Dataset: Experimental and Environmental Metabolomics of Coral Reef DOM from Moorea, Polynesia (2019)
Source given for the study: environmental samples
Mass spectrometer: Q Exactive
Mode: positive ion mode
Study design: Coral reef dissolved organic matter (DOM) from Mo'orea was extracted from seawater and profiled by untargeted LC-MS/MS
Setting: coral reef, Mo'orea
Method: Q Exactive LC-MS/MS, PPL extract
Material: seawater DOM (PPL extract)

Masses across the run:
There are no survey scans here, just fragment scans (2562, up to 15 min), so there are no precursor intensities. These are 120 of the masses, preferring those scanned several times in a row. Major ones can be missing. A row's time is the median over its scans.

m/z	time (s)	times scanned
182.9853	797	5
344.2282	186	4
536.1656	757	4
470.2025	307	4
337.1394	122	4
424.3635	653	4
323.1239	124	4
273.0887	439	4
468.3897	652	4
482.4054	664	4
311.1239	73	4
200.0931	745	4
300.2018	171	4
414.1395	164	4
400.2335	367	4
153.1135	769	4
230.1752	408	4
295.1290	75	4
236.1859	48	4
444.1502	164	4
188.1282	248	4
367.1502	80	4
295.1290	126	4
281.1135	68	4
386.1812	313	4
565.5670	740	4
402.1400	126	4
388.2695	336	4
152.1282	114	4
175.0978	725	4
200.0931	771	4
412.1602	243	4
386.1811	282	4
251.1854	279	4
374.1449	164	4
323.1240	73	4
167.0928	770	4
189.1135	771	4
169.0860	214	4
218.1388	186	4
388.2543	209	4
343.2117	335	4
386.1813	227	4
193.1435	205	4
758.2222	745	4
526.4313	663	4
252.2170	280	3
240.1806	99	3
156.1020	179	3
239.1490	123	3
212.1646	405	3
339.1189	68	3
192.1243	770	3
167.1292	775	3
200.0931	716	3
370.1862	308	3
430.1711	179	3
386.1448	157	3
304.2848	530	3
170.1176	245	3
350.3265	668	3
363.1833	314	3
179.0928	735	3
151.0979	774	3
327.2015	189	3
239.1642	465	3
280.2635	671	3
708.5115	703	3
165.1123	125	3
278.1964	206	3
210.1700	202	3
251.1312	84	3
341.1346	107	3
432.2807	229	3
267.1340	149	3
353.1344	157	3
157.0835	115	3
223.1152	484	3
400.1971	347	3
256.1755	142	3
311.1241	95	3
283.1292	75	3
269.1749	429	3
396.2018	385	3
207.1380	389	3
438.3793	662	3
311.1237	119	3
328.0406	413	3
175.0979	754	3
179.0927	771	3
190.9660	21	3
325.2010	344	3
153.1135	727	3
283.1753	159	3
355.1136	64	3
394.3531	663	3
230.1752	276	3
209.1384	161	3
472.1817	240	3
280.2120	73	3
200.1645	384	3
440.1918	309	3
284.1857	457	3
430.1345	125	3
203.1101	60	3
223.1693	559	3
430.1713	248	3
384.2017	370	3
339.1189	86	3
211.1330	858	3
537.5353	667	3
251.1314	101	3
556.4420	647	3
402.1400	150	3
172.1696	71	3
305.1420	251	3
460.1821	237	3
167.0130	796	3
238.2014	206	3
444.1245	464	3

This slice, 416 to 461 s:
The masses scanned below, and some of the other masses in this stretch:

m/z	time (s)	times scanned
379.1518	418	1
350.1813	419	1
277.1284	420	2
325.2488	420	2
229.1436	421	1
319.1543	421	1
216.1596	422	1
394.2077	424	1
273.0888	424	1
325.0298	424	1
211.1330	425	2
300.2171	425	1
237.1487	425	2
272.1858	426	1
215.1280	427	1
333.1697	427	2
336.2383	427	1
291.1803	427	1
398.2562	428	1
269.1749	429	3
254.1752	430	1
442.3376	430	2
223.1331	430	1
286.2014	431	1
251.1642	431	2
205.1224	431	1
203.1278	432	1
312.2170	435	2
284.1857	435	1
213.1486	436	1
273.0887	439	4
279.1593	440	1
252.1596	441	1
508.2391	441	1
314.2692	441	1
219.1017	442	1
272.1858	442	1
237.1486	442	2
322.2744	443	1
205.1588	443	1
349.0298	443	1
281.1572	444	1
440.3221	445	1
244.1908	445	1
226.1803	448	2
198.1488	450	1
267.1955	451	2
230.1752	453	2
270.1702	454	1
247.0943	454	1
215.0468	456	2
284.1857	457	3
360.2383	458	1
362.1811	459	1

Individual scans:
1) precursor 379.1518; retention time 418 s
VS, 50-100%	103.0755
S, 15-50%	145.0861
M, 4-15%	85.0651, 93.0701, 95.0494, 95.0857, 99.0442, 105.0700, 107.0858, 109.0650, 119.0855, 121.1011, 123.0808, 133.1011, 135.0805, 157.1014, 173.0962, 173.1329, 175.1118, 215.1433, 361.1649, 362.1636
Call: Small ions: 173.1329 C13H17+, 157.1014 C12H13+, 145.0861 C7H13O3+, 135.0805 C9H11O+, 133.1011 C10H13+, 123.0808 C8H11O+, 121.1011 C9H13+, 119.0855 C9H11+, 109.0650 C7H9O+, 107.0858 C8H11+, 105.0700 C8H9+, 103.0755 C5H11O2+, 99.0442 C5H7O2+, 95.0857 C7H11+, 95.0494 C6H7O+, 93.0701 C7H9+, 85.0651 C5H9O+. Tentative formulas, best first: C16H28O8P+, score 0.27; C21H24NaO5+, score 0.10.

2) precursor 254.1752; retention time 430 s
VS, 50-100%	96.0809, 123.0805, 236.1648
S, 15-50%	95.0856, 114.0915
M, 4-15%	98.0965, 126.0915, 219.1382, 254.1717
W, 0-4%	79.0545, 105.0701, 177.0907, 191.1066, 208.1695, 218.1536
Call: The ion is C14H24NO3+.
Fragment ions: 236.1648 C14H22NO2+ (loss of H2O); 219.1382 C14H19O2+ (loss of H2O + NH3); 126.0915 C7H12NO+; 123.0805 C8H11O+; 114.0915 C6H12NO+; 98.0965 C6H12N+; 96.0809 C6H10N+; 95.0856 C7H11+

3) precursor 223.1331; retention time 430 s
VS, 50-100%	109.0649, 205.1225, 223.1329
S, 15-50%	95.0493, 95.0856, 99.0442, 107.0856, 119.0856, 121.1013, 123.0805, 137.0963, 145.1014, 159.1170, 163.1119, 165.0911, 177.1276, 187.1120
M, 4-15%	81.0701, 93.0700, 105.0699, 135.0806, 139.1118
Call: The ion is C13H19O3+.
Fragment ions: 223.1329 precursor; 205.1225 C13H17O2+ (loss of H2O); 187.1120 C13H15O+ (loss of 2 H2O); 177.1276 C12H17O+ (loss of CH2O2); 165.0911 C10H13O2+ (loss of C3H6O); 163.1119 C11H15O+ (loss of C2H4O2); 159.1170 C12H15+ (loss of CH2O2 + H2O); 145.1014 C11H13+ (loss of C2H6O3); 139.1118 C9H15O+ (loss of C4H4O2); 137.0963 C9H13O+ (loss of C4H6O2); 135.0806 C9H11O+ (loss of C4H8O2); 123.0805 C8H11O+; 121.1013 C9H13+; 119.0856 C9H11+; 109.0649 C7H9O+; 107.0856 C8H11+; 105.0699 C8H9+; 99.0442 C5H7O2+; 95.0856 C7H11+; 95.0493 C6H7O+; 93.0700 C7H9+; 81.0701 C6H9+

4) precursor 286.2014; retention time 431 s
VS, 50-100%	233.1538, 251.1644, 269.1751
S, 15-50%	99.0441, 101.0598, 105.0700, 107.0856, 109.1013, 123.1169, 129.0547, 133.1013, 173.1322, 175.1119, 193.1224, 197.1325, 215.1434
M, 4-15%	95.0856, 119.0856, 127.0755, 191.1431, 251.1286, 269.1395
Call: The ion is C15H28NO4+.
Fragment ions: 269.1751 C15H25O4+ (loss of NH3); 251.1644 C15H23O3+ (loss of H2O + NH3); 233.1538 C15H21O2+ (loss of 2 H2O + NH3); 215.1434 C15H19O+; 197.1325 C15H17+; 193.1224 C12H17O2+; 191.1431 C13H19O+; 175.1119 C12H15O+; 173.1322 C13H17+; 133.1013 C10H13+; 129.0547 C6H9O3+; 127.0755 C7H11O2+; 123.1169 C9H15+; 119.0856 C9H11+; 109.1013 C8H13+; 107.0856 C8H11+; 105.0700 C8H9+; 101.0598 C5H9O2+; 99.0441 C5H7O2+; 95.0856 C7H11+

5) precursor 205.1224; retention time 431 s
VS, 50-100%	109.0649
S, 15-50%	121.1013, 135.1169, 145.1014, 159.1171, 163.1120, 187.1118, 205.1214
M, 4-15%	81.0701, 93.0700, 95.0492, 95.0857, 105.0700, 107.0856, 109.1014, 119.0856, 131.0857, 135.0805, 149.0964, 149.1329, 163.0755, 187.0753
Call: The ion is C13H17O2+.
Fragment ions: 205.1214 precursor; 187.1118 C13H15O+ (loss of H2O); 163.1120 C11H15O+ (loss of C2H2O); 163.0755 C10H11O2+ (loss of C3H6); 159.1171 C12H15+ (loss of CH2O2); 149.1329 C11H17+ (loss of C2O2); 149.0964 C10H13O+ (loss of C3H4O); 145.1014 C11H13+ (loss of C2H4O2); 135.1169 C10H15+ (loss of C3H2O2); 135.0805 C9H11O+ (loss of C4H6O); 131.0857 C10H11+ (loss of C3H6O2); 121.1013 C9H13+ (loss of C4H4O2); 119.0856 C9H11+ (loss of C4H6O2); 109.1014 C8H13+ (loss of C5H4O2); 109.0649 C7H9O+ (loss of C6H8O); 107.0856 C8H11+ (loss of C5H6O2); 105.0700 C8H9+; 95.0857 C7H11+; 95.0492 C6H7O+; 93.0700 C7H9+; 81.0701 C6H9+

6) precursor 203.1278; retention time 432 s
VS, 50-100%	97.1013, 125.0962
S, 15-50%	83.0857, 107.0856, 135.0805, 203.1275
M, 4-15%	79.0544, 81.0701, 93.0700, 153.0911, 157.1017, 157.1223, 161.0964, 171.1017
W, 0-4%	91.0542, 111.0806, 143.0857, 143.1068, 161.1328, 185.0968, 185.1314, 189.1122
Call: Level 3: related to the [M+H]+ ion of Azelaic acid, O=C(O)CCCCCCCC(=O)O, with +CH2 (+14.0157 Da). 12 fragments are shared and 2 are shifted. Likely C10H18O4, observed as [M+H]+. Probably one more CH2 (methylated form or homolog); the site is not known. The scaffold is a hypothesis.
Fragment ions: 203.1275 precursor; 189.1122 C9H17O4+ (loss of CH2); 171.1017 C9H15O3+ (loss of CH4O); 157.1223 C9H17O2+ (loss of CH2O2); 153.0911 C9H13O2+; 143.1068 C8H15O2+ (loss of C2H4O2); 135.0805 C9H11O+; 125.0962 C8H13O+ (loss of C2H6O3); 111.0806 C7H11O+ (loss of C3H8O3); 107.0856 C8H11+; 97.1013 C7H13+; 93.0700 C7H9+; 91.0542 C7H7+; 83.0857 C6H11+; 81.0701 C6H9+; 79.0544 C6H7+

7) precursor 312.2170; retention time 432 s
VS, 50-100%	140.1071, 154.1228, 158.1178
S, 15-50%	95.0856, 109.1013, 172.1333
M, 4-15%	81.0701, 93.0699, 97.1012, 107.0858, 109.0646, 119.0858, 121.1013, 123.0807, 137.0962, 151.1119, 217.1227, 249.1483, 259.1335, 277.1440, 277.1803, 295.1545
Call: The ion is C17H30NO4+.
Fragment ions: 277.1803 C17H25O3+ (loss of H2O + NH3); 249.1483 C15H21O3+; 217.1227 C14H17O2+; 172.1333 C9H18NO2+; 158.1178 C8H16NO2+; 154.1228 C9H16NO+; 151.1119 C10H15O+; 140.1071 C8H14NO+; 137.0962 C9H13O+; 123.0807 C8H11O+; 121.1013 C9H13+; 119.0858 C9H11+; 109.1013 C8H13+; 109.0646 C7H9O+; 107.0858 C8H11+; 97.1012 C7H13+; 95.0856 C7H11+; 93.0699 C7H9+; 81.0701 C6H9+

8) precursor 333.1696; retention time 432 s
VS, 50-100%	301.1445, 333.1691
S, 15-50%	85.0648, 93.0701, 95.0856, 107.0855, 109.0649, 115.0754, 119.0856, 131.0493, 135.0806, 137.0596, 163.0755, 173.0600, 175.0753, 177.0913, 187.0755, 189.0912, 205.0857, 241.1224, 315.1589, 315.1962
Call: The ion is C19H25O5+.
Fragment ions: 333.1691 precursor; 315.1589 C19H23O4+ (loss of H2O); 301.1445 C18H21O4+ (loss of CH4O); 241.1224 C16H17O2+ (loss of C3H8O3); 205.0857 C12H13O3+; 189.0912 C12H13O2+; 187.0755 C12H11O2+; 177.0913 C11H13O2+; 175.0753 C11H11O2+; 173.0600 C11H9O2+; 163.0755 C10H11O2+; 137.0596 C8H9O2+; 135.0806 C9H11O+; 131.0493 C9H7O+; 119.0856 C9H11+; 115.0754 C6H11O2+; 109.0649 C7H9O+; 107.0855 C8H11+; 95.0856 C7H11+; 93.0701 C7H9+; 85.0648 C5H9O+

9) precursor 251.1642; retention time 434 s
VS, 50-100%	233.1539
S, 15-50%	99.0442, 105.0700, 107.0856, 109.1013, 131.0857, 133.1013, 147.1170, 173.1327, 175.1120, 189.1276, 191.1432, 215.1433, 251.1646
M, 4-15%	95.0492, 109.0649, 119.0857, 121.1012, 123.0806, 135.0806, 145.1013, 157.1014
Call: Level 3: related to the [M+H-H2O]+ ion of 5-hydroxyculmorin, CC1(C)C(O)CCC2(C)C3C(O)CC2(C)C(O)C31, with +O -H2 (+13.9793 Da). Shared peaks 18, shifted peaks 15. That gives C15H23O3+. The link is tentative.
Fragment ions: 251.1646 precursor; 233.1539 C15H21O2+ (loss of H2O); 215.1433 C15H19O+ (loss of 2 H2O); 191.1432 C13H19O+ (loss of C2H4O2); 189.1276 C13H17O+ (loss of C2H6O2); 175.1120 C12H15O+ (loss of C3H8O2); 173.1327 C13H17+ (loss of C2H6O3); 147.1170 C11H15+; 145.1013 C11H13+; 135.0806 C9H11O+; 133.1013 C10H13+; 131.0857 C10H11+; 123.0806 C8H11O+; 121.1012 C9H13+; 119.0857 C9H11+; 109.1013 C8H13+; 109.0649 C7H9O+; 107.0856 C8H11+; 105.0700 C8H9+; 99.0442 C5H7O2+; 95.0492 C6H7O+

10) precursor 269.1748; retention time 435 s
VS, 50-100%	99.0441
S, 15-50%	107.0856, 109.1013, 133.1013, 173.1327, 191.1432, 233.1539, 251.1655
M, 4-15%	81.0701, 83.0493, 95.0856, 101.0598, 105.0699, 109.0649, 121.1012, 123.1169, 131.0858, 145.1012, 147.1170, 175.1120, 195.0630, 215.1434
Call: The ion is C15H25O4+.
Fragment ions: 233.1539 C15H21O2+ (loss of 2 H2O); 215.1434 C15H19O+ (loss of 3 H2O); 191.1432 C13H19O+ (loss of C2H6O3); 175.1120 C12H15O+; 173.1327 C13H17+; 147.1170 C11H15+; 145.1012 C11H13+; 133.1013 C10H13+; 131.0858 C10H11+; 123.1169 C9H15+; 121.1012 C9H13+; 109.1013 C8H13+; 109.0649 C7H9O+; 107.0856 C8H11+; 105.0699 C8H9+; 101.0598 C5H9O2+; 99.0441 C5H7O2+; 95.0856 C7H11+; 83.0493 C5H7O+; 81.0701 C6H9+

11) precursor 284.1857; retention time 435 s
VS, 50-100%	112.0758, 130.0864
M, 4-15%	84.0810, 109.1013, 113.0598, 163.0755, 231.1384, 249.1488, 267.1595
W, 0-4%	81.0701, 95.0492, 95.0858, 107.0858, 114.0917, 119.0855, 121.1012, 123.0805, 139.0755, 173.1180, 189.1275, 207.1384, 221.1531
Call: The ion is C15H26NO4+.
Fragment ions: 267.1595 C15H23O4+ (loss of NH3); 249.1488 C15H21O3+ (loss of H2O + NH3); 231.1384 C15H19O2+ (loss of 2 H2O + NH3); 113.0598 C6H9O2+; 109.1013 C8H13+

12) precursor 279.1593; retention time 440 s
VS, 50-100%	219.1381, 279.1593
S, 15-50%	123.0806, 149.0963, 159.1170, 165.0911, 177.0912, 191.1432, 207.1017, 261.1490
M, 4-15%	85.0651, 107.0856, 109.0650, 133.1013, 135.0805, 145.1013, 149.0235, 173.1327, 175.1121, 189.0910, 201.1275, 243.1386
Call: C16H23O4+; most likely C16H22O4 as [M+H]+. No structure assigned.
Fragment ions: 279.1593 precursor; 261.1490 C16H21O3+ (loss of H2O); 243.1386 C16H19O2+ (loss of 2 H2O); 219.1381 C14H19O2+ (loss of C2H4O2); 207.1017 C12H15O3+ (loss of C4H8O); 201.1275 C14H17O+ (loss of C2H6O3); 191.1432 C13H19O+ (loss of C3H4O3); 189.0910 C12H13O2+ (loss of C4H10O2); 177.0912 C11H13O2+; 175.1121 C12H15O+; 173.1327 C13H17+; 165.0911 C10H13O2+; 159.1170 C12H15+; 149.0963 C10H13O+; 149.0235 C8H5O3+; 145.1013 C11H13+; 135.0805 C9H11O+; 133.1013 C10H13+; 123.0806 C8H11O+; 109.0650 C7H9O+; 107.0856 C8H11+; 85.0651 C5H9O+

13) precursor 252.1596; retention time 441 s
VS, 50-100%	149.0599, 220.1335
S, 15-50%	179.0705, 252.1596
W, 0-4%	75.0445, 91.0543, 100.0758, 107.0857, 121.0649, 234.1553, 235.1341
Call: C14H22NO3+; most likely C14H21NO3 as [M+H]+. No structure assigned. Likely class: Benzene and substituted derivatives.
Chance of each structure for C14H21NO3 [M+H]+: CCN(CC)C(=O)c1cccc(C(OC)OC)c1 (in silico) (14%); N,N-diethyl-4-methoxy-3-(methoxymethyl)benzamide, CCN(CC)C(=O)c1ccc(OC)c(COC)c1 (4%); none of these (82%)
Fragment ions: 252.1596 precursor; 220.1335 C13H18NO2+ (loss of CH4O); 179.0705 C10H11O3+ (loss of C4H11N); 149.0599 C9H9O2+

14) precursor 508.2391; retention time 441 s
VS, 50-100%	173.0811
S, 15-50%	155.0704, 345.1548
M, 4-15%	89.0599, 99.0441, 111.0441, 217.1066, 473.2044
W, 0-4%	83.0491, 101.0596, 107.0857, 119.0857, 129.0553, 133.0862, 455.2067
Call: C22H38NO12+; most likely C22H34O12 as [M+NH4]+. No structure assigned. Likely class: Carboxylic acids and derivatives.
Chance of each structure for C22H34O12 [M+NH4]+: O=C(O)CCCCC(=O)OCCOC(=O)CCCCC(=O)OCCOC(=O)CCCCC(=O)O (in silico) (19%); bis[2-[2-(4-oxobutanoyloxy)ethoxy]ethyl] hexanedioate, O=CCCC(=O)OCCOCCOC(=O)CCCCC(=O)OCCOCCOC(=O)CCC=O (3%); none of these (78%)
Fragment ions: 345.1548 C16H25O8+; 217.1066 C10H17O5+; 173.0811 C8H13O4+; 155.0704 C8H11O3+; 111.0441 C6H7O2+; 99.0441 C5H7O2+; 89.0599 C4H9O2+

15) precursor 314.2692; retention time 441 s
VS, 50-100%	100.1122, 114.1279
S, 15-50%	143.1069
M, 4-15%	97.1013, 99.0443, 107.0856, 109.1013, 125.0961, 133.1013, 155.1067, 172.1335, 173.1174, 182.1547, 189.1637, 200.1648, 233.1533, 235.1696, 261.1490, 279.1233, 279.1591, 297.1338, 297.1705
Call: The ion is C18H36NO3+.
Fragment ions: 200.1648 C11H22NO2+; 182.1547 C11H20NO+; 173.1174 C9H17O3+; 172.1335 C9H18NO2+; 155.1067 C9H15O2+; 143.1069 C8H15O2+; 133.1013 C10H13+; 125.0961 C8H13O+; 114.1279 C7H16N+; 109.1013 C8H13+; 107.0856 C8H11+; 100.1122 C6H14N+; 99.0443 C5H7O2+; 97.1013 C7H13+

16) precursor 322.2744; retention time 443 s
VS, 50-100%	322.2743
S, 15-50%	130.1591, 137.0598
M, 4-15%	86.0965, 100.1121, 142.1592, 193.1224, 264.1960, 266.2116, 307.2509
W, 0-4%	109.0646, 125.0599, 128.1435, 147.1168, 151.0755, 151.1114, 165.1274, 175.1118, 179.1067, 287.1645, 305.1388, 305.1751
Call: The ion is C20H36NO2+.
Fragment ions: 322.2743 precursor; 307.2509 C19H33NO2+•; 266.2116 C16H28NO2+ (loss of C4H8); 264.1960 C16H26NO2+ (loss of C4H10); 193.1224 C12H17O2+; 179.1067 C11H15O2+; 175.1118 C12H15O+; 165.1274 C11H17O+; 151.0755 C9H11O2+; 142.1592 C9H20N+; 137.0598 C8H9O2+; 130.1591 C8H20N+; 128.1435 C8H18N+; 125.0599 C7H9O2+; 100.1121 C6H14N+; 86.0965 C5H12N+

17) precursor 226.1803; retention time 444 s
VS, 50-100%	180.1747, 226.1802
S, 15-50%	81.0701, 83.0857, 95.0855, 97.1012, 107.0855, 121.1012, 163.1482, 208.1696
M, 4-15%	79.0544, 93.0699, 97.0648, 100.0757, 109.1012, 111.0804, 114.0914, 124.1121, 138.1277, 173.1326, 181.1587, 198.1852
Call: Level 3: related to the [M+H-H2O]+ ion of Brassylic acid, O=C(O)CCCCCCCCCCCC(=O)O, with +HN -O (-0.9840 Da). 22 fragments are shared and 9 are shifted. That gives C13H24NO2+. Probably O replaced by NH (such as acid to amide); the site is not known. The scaffold is a hypothesis.
Fragment ions: 226.1802 precursor; 208.1696 C13H22NO+ (loss of H2O); 181.1587 C12H21O+ (loss of CH3NO); 180.1747 C12H22N+ (loss of CH2O2); 173.1326 C13H17+ (loss of 2 H2O + NH3); 163.1482 C12H19+ (loss of CH5NO2); 138.1277 C9H16N+ (loss of C4H8O2); 124.1121 C8H14N+; 121.1012 C9H13+; 114.0914 C6H12NO+; 111.0804 C7H11O+; 109.1012 C8H13+; 107.0855 C8H11+; 100.0757 C5H10NO+; 97.1012 C7H13+; 97.0648 C6H9O+; 95.0855 C7H11+; 93.0699 C7H9+; 83.0857 C6H11+; 81.0701 C6H9+; 79.0544 C6H7+

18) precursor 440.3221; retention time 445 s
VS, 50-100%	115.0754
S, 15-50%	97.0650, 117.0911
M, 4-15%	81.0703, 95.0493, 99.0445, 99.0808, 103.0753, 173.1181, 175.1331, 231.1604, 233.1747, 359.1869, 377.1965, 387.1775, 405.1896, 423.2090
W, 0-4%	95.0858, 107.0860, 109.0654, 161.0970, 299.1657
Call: C21H46NO8+; most likely C21H42O8 as [M+NH4]+. No structure assigned. Likely class: Organooxygen compounds.
Fragment ions: 233.1747 C12H25O4+; 175.1331 C9H19O3+; 173.1181 C9H17O3+; 117.0911 C6H13O2+; 115.0754 C6H11O2+; 103.0753 C5H11O2+; 99.0808 C6H11O+; 99.0445 C5H7O2+; 97.0650 C6H9O+; 95.0493 C6H7O+; 81.0703 C6H9+

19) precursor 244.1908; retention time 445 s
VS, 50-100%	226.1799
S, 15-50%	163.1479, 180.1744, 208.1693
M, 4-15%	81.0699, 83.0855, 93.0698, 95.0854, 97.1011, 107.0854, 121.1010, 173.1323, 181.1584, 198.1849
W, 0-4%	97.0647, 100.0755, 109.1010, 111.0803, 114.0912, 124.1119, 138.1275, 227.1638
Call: C13H26NO3+; most likely C13H25NO3 as [M+H]+. No structure assigned. Likely class: Fatty Acyls.
Chance of each structure for C13H25NO3 [M+H]+: 13-amino-13-oxotridecanoic acid, NC(=O)CCCCCCCCCCCC(=O)O (in silico) (21%); none of these (79%)
Fragment ions: 226.1799 C13H24NO2+ (loss of H2O); 208.1693 C13H22NO+ (loss of 2 H2O); 198.1849 C12H24NO+ (loss of CH2O2); 181.1584 C12H21O+ (loss of CH5NO2); 180.1744 C12H22N+ (loss of CH2O2 + H2O); 173.1323 C13H17+; 163.1479 C12H19+; 121.1010 C9H13+; 107.0854 C8H11+; 97.1011 C7H13+; 95.0854 C7H11+; 93.0698 C7H9+; 83.0855 C6H11+; 81.0699 C6H9+

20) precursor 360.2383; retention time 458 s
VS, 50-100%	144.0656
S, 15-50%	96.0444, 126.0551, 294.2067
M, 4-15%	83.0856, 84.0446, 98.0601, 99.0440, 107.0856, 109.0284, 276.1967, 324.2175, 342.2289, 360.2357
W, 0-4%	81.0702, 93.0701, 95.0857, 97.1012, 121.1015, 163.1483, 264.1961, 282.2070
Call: The ion is C18H34NO6+.
Fragment ions: 360.2357 precursor; 324.2175 C18H30NO4+ (loss of 2 H2O); 294.2067 C17H28NO3+; 276.1967 C17H26NO2+; 144.0656 C6H10NO3+; 126.0551 C6H8NO2+; 109.0284 C6H5O2+; 107.0856 C8H11+; 99.0440 C5H7O2+; 98.0601 C5H8NO+; 96.0444 C5H6NO+; 84.0446 C4H6NO+; 83.0856 C6H11+

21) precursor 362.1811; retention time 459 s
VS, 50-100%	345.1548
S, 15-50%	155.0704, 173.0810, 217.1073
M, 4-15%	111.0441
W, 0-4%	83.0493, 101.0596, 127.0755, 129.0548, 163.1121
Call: C16H28NO8+; most likely C16H24O8 as [M+NH4]+. No structure assigned. Likely class: Carboxylic acids and derivatives.
Chance of each structure for C16H24O8 [M+NH4]+: 1,4,11,14-tetraoxacycloicosane-5,10,15,20-tetrone, O=C1CCCCC(=O)OCCOC(=O)CCCCC(=O)OCCO1 (44%); 1,6,11,16-tetraoxacycloicosane-2,5,12,15-tetrone, O=C1CCC(=O)OCCCCOC(=O)CCC(=O)OCCCCO1 (3%); none of these (53%)
Fragment ions: 345.1548 C16H25O8+ (loss of NH3); 217.1073 C10H17O5+; 173.0810 C8H13O4+; 155.0704 C8H11O3+; 111.0441 C6H7O2+

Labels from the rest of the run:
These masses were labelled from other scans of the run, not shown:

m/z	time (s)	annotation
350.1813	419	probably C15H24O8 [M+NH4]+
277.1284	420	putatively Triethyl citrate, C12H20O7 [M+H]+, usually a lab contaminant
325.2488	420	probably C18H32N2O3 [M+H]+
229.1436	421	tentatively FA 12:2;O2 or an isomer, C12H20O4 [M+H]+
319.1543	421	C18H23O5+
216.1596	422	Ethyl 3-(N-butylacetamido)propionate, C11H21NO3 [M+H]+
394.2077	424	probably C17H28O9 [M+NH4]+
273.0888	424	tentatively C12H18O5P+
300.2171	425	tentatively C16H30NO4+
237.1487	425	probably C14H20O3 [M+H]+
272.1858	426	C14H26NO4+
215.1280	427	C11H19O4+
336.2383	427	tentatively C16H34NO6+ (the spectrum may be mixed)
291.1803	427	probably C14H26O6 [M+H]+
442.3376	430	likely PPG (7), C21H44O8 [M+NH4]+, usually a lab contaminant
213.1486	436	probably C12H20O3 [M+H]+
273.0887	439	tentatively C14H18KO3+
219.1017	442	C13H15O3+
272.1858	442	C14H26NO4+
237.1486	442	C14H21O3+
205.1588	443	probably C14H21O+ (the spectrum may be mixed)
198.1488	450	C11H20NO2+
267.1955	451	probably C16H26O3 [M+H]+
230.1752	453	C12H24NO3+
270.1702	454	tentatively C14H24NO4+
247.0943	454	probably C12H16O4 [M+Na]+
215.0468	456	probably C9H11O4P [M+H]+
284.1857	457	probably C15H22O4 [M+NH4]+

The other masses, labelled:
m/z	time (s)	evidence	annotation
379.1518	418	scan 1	unknown
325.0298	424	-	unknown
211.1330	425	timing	probably [M+H-H2O]+ of the molecule that gives 229.1436 (tentatively FA 12:2;O2 or an isomer)
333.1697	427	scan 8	C19H25O5+
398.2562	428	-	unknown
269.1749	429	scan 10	C15H25O4+
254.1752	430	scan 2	C14H24NO3+
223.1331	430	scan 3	C13H19O3+
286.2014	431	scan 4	C15H28NO4+
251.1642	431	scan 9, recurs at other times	C15H23O3+ (perhaps background, or a peak's tail)
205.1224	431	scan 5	C13H17O2+
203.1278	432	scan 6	probably C10H18O4 [M+H]+
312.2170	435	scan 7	C17H30NO4+
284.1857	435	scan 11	C15H26NO4+
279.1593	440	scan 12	probably C16H22O4 [M+H]+
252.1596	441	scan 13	probably C14H21NO3 [M+H]+
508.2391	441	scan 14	probably C22H34O12 [M+NH4]+
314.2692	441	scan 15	C18H36NO3+
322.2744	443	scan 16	C20H36NO2+
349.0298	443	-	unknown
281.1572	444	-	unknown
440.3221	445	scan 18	probably C21H42O8 [M+NH4]+
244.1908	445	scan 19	probably C13H25NO3 [M+H]+
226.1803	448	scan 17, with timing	probably [M+H-H2O]+ of the molecule that gives 244.1908 (C13H25NO3)
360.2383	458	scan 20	C18H34NO6+
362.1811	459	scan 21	probably C16H24O8 [M+NH4]+

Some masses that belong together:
- At 421 s, 2 masses probably come from one molecule, tentatively FA 12:2;O2 or an isomer (C12H20O4): 229.1436 [M+H]+ and 211.1330 [M+H-H2O]+.
- At 445 s, 2 masses probably come from one molecule, C13H25NO3: 244.1908 [M+H]+ and 226.1803 [M+H-H2O]+.